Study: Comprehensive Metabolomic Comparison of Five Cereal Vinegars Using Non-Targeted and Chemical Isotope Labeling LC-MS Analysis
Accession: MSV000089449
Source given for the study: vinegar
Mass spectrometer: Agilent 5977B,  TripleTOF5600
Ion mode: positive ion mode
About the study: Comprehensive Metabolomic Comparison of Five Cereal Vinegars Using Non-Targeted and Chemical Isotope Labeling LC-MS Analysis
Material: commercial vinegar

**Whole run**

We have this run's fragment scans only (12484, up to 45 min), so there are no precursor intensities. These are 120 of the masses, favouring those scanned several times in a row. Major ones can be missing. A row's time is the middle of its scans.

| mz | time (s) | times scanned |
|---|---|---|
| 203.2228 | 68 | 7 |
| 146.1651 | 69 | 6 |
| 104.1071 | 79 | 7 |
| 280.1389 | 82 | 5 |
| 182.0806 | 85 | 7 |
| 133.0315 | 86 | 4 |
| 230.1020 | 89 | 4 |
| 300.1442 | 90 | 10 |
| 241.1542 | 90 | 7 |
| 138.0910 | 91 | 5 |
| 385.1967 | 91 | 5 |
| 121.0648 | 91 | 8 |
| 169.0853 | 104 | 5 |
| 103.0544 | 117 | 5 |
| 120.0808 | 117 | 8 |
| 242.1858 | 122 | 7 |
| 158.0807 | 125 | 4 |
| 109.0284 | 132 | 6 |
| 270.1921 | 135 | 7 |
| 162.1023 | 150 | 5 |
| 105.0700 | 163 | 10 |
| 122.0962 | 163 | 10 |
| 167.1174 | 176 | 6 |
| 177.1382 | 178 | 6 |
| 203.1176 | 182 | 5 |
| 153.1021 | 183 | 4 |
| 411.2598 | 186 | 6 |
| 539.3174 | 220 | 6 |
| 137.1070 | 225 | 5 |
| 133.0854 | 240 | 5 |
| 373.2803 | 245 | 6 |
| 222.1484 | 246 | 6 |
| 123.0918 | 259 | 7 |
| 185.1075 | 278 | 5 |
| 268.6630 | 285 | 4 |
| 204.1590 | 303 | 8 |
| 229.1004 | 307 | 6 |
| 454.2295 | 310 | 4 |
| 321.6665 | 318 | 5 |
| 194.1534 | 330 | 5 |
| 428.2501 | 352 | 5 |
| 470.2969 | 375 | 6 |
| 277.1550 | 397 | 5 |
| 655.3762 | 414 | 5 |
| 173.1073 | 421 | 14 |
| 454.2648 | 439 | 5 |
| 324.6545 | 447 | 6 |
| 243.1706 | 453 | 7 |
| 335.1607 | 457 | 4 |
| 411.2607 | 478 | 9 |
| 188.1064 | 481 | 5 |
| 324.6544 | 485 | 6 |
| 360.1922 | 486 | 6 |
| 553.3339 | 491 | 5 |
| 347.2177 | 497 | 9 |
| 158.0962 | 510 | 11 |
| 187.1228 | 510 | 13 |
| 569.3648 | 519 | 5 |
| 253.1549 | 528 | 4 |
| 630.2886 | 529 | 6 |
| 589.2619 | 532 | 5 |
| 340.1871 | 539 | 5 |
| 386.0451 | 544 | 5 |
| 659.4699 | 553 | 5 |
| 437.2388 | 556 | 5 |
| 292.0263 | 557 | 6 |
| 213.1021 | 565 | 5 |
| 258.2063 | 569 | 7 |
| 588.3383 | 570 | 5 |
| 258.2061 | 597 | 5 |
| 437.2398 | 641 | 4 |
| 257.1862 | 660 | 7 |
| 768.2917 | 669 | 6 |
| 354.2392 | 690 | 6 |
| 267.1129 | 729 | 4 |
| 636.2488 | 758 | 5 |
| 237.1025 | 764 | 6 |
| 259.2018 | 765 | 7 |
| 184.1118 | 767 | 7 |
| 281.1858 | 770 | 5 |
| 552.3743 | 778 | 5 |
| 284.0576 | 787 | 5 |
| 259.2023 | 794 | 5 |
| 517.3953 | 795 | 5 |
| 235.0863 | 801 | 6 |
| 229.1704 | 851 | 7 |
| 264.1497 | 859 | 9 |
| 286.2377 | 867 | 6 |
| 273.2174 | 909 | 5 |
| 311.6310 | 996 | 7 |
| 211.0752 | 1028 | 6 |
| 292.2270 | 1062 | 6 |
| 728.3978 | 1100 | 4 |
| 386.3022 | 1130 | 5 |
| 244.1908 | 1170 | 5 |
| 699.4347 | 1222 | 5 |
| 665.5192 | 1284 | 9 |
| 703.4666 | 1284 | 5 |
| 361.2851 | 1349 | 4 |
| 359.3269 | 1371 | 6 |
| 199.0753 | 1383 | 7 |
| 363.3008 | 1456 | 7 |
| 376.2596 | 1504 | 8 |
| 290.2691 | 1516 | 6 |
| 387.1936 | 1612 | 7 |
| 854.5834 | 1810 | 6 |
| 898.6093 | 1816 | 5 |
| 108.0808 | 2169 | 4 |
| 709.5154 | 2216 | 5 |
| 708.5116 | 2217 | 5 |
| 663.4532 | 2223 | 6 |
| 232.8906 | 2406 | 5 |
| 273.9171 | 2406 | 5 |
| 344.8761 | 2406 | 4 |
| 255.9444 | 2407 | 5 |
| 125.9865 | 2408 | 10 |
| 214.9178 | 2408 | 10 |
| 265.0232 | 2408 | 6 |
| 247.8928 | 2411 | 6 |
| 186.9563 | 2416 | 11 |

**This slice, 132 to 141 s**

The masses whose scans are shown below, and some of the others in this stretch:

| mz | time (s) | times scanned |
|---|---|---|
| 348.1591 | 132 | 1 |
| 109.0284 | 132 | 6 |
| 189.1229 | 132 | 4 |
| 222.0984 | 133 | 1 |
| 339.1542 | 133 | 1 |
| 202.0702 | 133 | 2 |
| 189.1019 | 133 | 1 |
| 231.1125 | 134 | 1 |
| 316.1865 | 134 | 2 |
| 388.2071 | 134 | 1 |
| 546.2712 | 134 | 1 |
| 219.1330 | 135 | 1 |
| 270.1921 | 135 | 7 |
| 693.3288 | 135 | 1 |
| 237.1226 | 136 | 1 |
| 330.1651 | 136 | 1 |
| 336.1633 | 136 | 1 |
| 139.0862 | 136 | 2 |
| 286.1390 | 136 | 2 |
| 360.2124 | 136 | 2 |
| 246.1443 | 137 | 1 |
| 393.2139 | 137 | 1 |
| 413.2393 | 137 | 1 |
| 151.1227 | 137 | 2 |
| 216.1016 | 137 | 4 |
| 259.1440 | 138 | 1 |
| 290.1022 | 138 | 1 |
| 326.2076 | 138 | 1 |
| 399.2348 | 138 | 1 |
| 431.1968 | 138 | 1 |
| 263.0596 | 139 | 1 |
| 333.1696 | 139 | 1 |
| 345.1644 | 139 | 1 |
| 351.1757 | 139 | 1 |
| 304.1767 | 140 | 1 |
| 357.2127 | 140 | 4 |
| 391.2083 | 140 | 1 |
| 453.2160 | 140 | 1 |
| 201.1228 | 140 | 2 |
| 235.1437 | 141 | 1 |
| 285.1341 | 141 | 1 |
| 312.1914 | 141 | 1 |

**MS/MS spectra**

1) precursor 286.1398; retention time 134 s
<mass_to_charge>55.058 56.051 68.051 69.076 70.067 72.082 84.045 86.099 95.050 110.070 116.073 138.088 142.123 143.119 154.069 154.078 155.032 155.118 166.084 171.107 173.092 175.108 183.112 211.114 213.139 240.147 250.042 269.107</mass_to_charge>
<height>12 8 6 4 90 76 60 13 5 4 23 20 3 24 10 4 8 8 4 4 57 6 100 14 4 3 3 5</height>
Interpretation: Ion formula C12H20N3O5+; adduct and structure open.
Possible structures (probability): 0.07 Glu-Val-Gly, CC(C)C(NC(=O)C(N)CCC(=O)O)C(=O)NCC(=O)O as [M+H-H2O]+; 0.04 CC(C)C(NC(=O)C1CCC(=O)N1)C(=O)NCC(=O)O as [M+H]+ (in silico); 0.89 something else
Fragment ions: 183.112 C9H15N2O2+; 175.108 C7H15N2O3+; 173.092 C7H13N2O3+; 155.118 C8H15N2O+; 143.119 C7H15N2O+; 138.088 C3H12N3O3+; 95.050 C6H7O+; 84.045 C4H6NO+; 68.051 C4H6N+

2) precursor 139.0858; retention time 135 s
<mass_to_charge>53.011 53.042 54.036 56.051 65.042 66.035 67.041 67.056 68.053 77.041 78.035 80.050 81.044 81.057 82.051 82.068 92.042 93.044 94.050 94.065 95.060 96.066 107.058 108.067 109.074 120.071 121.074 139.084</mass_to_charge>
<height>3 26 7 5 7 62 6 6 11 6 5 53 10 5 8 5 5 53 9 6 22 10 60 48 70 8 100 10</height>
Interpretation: C7H11N2O+; most likely C7H10N2O as [M+H]+. No structure assigned.

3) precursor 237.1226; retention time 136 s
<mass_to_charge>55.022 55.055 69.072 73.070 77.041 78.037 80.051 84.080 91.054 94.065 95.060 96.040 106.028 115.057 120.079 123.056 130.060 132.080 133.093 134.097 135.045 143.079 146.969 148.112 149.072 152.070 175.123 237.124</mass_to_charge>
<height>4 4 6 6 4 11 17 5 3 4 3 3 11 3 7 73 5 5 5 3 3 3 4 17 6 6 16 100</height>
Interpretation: C12H17N2O3+; most likely C12H17N2O3 as [M]+. No structure assigned.
Possible structures for C12H17N2O3 [M]+ (probability): 0.17 NC(=O)c1ccc[n+](CCCCCC(=O)O)c1 (in silico); 0.83 something else
Fragment ions: 237.124 precursor; 175.123 C11H15N2+; 152.070 C8H10NO2+; 148.112 C10H14N+; 135.045 C8H7O2+; 132.080 C9H10N+; 123.056 C6H7N2O+; 106.028 C6H4NO+; 95.060 C5H7N2+; 94.065 C6H8N+; 91.054 C7H7+; 84.080 C5H10N+; 55.055 C4H7+

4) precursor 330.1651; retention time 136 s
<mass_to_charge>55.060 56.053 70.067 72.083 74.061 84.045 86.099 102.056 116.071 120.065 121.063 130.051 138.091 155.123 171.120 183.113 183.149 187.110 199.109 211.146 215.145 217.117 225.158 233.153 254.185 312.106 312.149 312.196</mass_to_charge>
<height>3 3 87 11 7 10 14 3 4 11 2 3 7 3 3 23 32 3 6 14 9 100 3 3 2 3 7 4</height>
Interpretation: C14H24N3O6+; most likely C14H23N3O6 as [M+H]+. No structure assigned.
Fragment ions: 217.117 C9H17N2O4+; 199.109 C9H15N2O3+; 183.149 C10H19N2O+; 183.113 C9H15N2O2+; 138.091 C8H12NO+; 120.065 C4H10NO3+; 84.045 C4H6NO+; 74.061 C3H8NO+

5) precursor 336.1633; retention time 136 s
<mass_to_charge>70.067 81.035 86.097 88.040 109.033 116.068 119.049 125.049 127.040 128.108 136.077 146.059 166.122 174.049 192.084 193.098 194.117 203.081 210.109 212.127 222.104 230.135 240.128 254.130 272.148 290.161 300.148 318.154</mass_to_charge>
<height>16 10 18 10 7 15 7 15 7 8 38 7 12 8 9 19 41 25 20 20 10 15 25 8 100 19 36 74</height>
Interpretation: C14H26NO8+; most likely C14H25NO8 as [M+H]+. No structure assigned. Class: Carboxylic acids and derivatives.
Fragment ions: 318.154 C14H24NO7+; 290.161 C13H24NO6+; 272.148 C13H22NO5+; 212.127 C11H18NO3+; 194.117 C11H16NO2+; 166.122 C10H16NO+; 146.059 C9H8NO+; 136.077 C8H10NO+; 128.108 C7H14NO+; 127.040 C6H7O3+; 119.049 C8H7O+; 88.040 C3H6NO2+; 86.097 C5H12N+; 81.035 C5H5O+

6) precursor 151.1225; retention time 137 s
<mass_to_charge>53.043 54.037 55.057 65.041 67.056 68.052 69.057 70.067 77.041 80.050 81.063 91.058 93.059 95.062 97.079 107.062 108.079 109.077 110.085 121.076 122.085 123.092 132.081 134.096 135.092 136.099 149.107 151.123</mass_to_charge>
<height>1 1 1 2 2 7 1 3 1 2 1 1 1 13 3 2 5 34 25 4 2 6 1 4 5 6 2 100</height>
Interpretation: Ion formula C9H15N2+; adduct and structure open.
Fragment ions: 151.123 precursor; 136.099 C8H12N2+•; 135.092 C8H11N2+; 134.096 C9H12N+; 123.092 C7H11N2+; 121.076 C7H9N2+; 109.077 C6H9N2+; 107.062 C6H7N2+; 80.050 C5H6N+

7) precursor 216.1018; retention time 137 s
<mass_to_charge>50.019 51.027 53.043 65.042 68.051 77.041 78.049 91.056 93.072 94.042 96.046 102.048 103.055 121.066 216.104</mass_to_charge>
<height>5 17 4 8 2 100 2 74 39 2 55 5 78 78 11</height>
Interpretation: Ion formula C13H14NO2+; adduct and structure open. This scan alone may not settle the call. Some main peaks are unassigned, so the spectrum may be mixed.

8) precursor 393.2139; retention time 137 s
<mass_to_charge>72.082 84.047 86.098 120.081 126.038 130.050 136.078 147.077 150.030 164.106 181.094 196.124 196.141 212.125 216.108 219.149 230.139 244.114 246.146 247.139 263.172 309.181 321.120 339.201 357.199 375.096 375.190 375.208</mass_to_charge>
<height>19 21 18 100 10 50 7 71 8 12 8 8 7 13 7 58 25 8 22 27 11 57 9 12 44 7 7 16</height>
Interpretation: C19H29N4O5+; most likely C19H28N4O5 as [M+H]+. No structure assigned.
Possible structures for C19H28N4O5 [M+H]+ (probability): 0.32 Phe-Val-Gln, CC(C)C(NC(=O)C(N)Cc1ccccc1)C(=O)NC(CCC(N)=O)C(=O)O; 0.14 Val-Phe-Gln, CC(C)C(N)C(=O)NC(Cc1ccccc1)C(=O)NC(CCC(N)=O)C(=O)O; 0.54 something else
Fragment ions: 339.201 C16H27N4O4+; 321.120 C14H17N4O5+; 309.181 C16H25N2O4+; 263.172 C10H23N4O4+; 247.139 C9H19N4O4+; 246.146 C10H20N3O4+; 244.114 C18H14N+; 230.139 C11H20NO4+; 219.149 C13H19N2O+; 212.125 C6H18N3O5+; 150.030 C6H4N3O2+; 147.077 C5H11N2O3+; 130.050 C5H8NO3+; 120.081 C8H10N+; 86.098 C5H12N+

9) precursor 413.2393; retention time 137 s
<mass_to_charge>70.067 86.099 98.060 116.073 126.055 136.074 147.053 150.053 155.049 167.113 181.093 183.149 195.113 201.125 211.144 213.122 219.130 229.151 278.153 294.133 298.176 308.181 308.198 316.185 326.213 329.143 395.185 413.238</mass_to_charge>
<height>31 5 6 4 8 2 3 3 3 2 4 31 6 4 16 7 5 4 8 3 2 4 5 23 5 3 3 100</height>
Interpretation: C19H33N4O6+; most likely C19H32N4O6 as [M+H]+. No structure assigned. Class: Polypeptides.
Fragment ions: 413.238 precursor; 316.185 C14H26N3O5+; 308.198 C16H26N3O3+; 308.181 C12H26N3O6+; 298.176 C14H24N3O4+; 294.133 C15H20NO5+; 213.122 C10H17N2O3+; 211.144 C11H19N2O2+; 201.125 C12H15N3+•; 195.113 C10H15N2O2+; 183.149 C10H19N2O+; 181.093 C4H13N4O4+; 167.113 C4H15N4O3+; 155.049 C11H7O+; 126.055 C6H8NO2+; 98.060 C5H8NO+

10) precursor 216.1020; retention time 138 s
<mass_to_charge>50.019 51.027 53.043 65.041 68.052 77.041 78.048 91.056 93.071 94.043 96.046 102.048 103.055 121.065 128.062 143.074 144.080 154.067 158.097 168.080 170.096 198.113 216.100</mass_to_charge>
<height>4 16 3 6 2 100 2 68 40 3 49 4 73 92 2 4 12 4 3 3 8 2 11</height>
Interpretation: Ion formula C13H14NO2+; adduct and structure open. This scan alone may not settle the call.

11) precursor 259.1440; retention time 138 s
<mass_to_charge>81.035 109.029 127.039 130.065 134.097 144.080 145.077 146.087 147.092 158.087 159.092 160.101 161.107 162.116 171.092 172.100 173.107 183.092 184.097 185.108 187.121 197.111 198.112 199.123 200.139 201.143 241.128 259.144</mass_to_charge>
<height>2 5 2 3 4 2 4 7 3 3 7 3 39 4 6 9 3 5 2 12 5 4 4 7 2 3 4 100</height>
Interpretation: Ion formula C15H19N2O2+; adduct and structure open.
Fragment ions: 259.144 precursor; 199.123 C13H15N2+; 185.108 C12H13N2+; 183.092 C12H11N2+; 173.107 C11H13N2+; 172.100 C11H12N2+•; 171.092 C11H11N2+; 161.107 C10H13N2+; 159.092 C10H11N2+; 145.077 C9H9N2+; 144.080 C10H10N+; 134.097 C9H12N+; 130.065 C9H8N+; 109.029 C6H5O2+

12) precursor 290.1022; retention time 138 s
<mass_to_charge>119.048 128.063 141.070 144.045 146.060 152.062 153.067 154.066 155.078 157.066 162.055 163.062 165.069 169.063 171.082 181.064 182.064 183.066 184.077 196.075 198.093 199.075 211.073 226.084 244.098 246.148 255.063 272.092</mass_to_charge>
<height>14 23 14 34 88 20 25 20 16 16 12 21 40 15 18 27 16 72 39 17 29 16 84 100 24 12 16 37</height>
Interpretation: Mass differences fit H2O to 272.092, CH2O2 to 244.098, C6H10O4 to 144.045. Small ions: 141.070 C11H9+.

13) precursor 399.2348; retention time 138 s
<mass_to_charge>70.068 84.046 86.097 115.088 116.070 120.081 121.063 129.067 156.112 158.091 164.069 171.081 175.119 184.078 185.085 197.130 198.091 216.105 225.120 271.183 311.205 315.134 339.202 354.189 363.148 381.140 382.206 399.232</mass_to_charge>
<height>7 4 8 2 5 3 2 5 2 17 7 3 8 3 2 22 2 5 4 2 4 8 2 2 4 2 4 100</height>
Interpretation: [M+H]+ of C17H30N6O5. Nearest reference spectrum Pyroglutamylisoleucylarginine, CCC(C)C(NC(=O)C1CCC(=O)N1)C(=O)NC(CCCN=C(N)N)C(=O)O; the fit is partial, so an isomer is as likely.
Fragment ions: 399.232 precursor; 382.206 C17H28N5O5+; 339.202 C16H27N4O4+; 311.205 C10H27N6O5+; 225.120 C6H17N4O5+; 197.130 C10H17N2O2+; 175.119 C6H15N4O2+; 156.112 C7H14N3O+; 129.067 C5H9N2O2+; 116.070 C5H10NO2+; 86.097 C5H12N+

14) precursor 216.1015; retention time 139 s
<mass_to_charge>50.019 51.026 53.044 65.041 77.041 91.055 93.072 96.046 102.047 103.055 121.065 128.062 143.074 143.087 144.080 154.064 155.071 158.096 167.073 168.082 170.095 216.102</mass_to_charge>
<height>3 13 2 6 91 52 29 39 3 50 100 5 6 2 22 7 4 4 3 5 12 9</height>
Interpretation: C13H14NO2+; most likely C13H13NO2 as [M+H]+. No structure assigned.
Fragment ions: 216.102 precursor; 170.095 C12H12N+; 144.080 C10H10N+; 121.065 C8H9O+; 103.055 C8H7+; 91.055 C7H7+

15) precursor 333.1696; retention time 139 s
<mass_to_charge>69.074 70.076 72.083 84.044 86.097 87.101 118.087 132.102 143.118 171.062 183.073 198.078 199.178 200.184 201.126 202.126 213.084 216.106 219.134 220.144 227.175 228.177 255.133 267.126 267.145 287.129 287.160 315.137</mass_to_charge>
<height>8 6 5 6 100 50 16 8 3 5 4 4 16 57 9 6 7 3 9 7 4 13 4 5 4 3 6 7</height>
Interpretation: Small ions: 118.087 C5H12NO2+, 86.097 C5H12N+, 84.044 C4H6NO+.

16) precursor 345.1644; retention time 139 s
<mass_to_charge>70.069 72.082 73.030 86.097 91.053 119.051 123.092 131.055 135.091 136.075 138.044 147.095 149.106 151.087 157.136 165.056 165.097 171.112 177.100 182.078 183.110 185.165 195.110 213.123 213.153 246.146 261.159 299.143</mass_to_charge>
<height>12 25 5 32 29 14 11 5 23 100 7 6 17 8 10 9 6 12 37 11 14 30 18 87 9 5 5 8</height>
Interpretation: Ranked ion formulas (unconfirmed): C15H25N2O7+, score 0.15. Mass differences fit C5H8O4 to 213.123. Small ions: 135.091 C8H11N2+, 123.092 C7H11N2+, 86.097 C5H12N+, 73.030 C3H5O2+.

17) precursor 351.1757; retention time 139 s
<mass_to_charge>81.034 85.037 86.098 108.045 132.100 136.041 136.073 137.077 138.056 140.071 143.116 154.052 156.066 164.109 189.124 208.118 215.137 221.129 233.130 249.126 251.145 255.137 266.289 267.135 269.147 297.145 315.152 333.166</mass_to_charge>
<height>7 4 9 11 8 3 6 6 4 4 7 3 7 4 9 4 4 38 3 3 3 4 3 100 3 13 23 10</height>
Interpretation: C14H27N2O8+; most likely C14H26N2O8 as [M+H]+. No structure assigned.
Fragment ions: 333.166 C14H25N2O7+; 297.145 C14H21N2O5+; 267.135 C13H19N2O4+; 221.129 C12H17N2O2+; 189.124 C8H17N2O3+; 156.066 C7H10NO3+; 138.056 C7H8NO2+; 108.045 C6H6NO+; 81.034 C5H5O+

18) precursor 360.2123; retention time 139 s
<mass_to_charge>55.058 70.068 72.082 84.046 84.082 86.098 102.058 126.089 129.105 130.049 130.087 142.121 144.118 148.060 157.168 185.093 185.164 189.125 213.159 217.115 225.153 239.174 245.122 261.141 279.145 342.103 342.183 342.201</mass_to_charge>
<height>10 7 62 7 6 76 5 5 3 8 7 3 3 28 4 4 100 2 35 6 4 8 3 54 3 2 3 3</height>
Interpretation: C16H30N3O6+; most likely C16H29N3O6 as [M+H]+. No structure assigned. Class: Polypeptides.
Possible structures for C16H29N3O6 [M+H]+ (probability): 0.18 Leu-Val-Glu, CC(C)CC(N)C(=O)NC(C(=O)NC(CCC(=O)O)C(=O)O)C(C)C; 0.09 Ile-Val-Glu, CCC(C)C(N)C(=O)NC(C(=O)NC(CCC(=O)O)C(=O)O)C(C)C; 0.04 Val-Leu-Glu, CC(C)CC(NC(=O)C(N)C(C)C)C(=O)NC(CCC(=O)O)C(=O)O; 0.69 something else
Fragment ions: 239.174 C13H23N2O2+; 213.159 C11H21N2O2+; 185.164 C10H21N2O+; 148.060 C5H10NO4+; 130.087 C6H12NO2+; 130.049 C5H8NO3+; 86.098 C5H12N+; 84.082 C5H10N+

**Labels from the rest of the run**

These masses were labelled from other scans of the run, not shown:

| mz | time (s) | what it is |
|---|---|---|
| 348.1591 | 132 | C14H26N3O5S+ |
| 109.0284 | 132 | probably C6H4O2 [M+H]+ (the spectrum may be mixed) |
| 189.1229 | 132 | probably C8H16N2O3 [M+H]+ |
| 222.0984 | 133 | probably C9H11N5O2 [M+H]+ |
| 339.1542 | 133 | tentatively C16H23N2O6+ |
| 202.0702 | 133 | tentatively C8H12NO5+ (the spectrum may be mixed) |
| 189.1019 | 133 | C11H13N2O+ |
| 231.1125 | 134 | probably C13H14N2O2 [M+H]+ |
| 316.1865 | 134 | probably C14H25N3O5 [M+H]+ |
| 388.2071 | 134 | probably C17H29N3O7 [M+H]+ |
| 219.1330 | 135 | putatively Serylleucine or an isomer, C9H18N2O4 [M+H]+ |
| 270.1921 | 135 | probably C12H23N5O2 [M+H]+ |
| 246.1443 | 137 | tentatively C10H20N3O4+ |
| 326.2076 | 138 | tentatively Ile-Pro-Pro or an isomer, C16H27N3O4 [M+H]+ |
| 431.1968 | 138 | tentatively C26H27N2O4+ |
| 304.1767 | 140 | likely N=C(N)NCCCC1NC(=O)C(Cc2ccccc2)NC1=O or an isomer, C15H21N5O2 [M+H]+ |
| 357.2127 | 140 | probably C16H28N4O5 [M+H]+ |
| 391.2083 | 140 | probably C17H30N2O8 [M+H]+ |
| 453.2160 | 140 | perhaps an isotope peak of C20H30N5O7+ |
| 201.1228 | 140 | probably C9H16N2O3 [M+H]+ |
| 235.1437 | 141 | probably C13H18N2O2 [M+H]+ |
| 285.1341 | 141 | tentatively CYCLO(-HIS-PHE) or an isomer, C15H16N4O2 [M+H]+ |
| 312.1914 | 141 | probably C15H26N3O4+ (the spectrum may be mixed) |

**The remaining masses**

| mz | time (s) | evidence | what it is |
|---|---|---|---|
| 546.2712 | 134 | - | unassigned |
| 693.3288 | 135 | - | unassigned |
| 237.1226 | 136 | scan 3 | probably C12H17N2O3 [M]+ |
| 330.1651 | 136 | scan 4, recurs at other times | probably C14H23N3O6 [M+H]+ (perhaps background, or a peak's tail) |
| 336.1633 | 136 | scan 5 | probably C14H25NO8 [M+H]+ |
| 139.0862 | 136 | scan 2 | probably C7H10N2O [M+H]+ |
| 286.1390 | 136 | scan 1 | C12H20N3O5+ |
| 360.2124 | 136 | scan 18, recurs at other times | probably C16H29N3O6 [M+H]+ (perhaps background, or a peak's tail) |
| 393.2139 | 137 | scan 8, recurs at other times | probably C19H28N4O5 [M+H]+ (perhaps background, or a peak's tail) |
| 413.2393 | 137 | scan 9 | probably C19H32N4O6 [M+H]+ |
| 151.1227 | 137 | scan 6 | C9H15N2+ |
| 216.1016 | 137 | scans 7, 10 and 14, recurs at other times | probably C13H13NO2 [M+H]+ (perhaps background, or a peak's tail) |
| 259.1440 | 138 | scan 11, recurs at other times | C15H19N2O2+ (perhaps background, or a peak's tail) |
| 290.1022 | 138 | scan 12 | unassigned |
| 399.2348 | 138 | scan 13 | tentatively Pyroglutamylisoleucylarginine or an isomer, C17H30N6O5 [M+H]+ |
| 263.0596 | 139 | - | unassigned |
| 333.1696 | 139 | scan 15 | unassigned |
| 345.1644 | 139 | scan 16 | unassigned |
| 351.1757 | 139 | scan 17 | probably C14H26N2O8 [M+H]+ |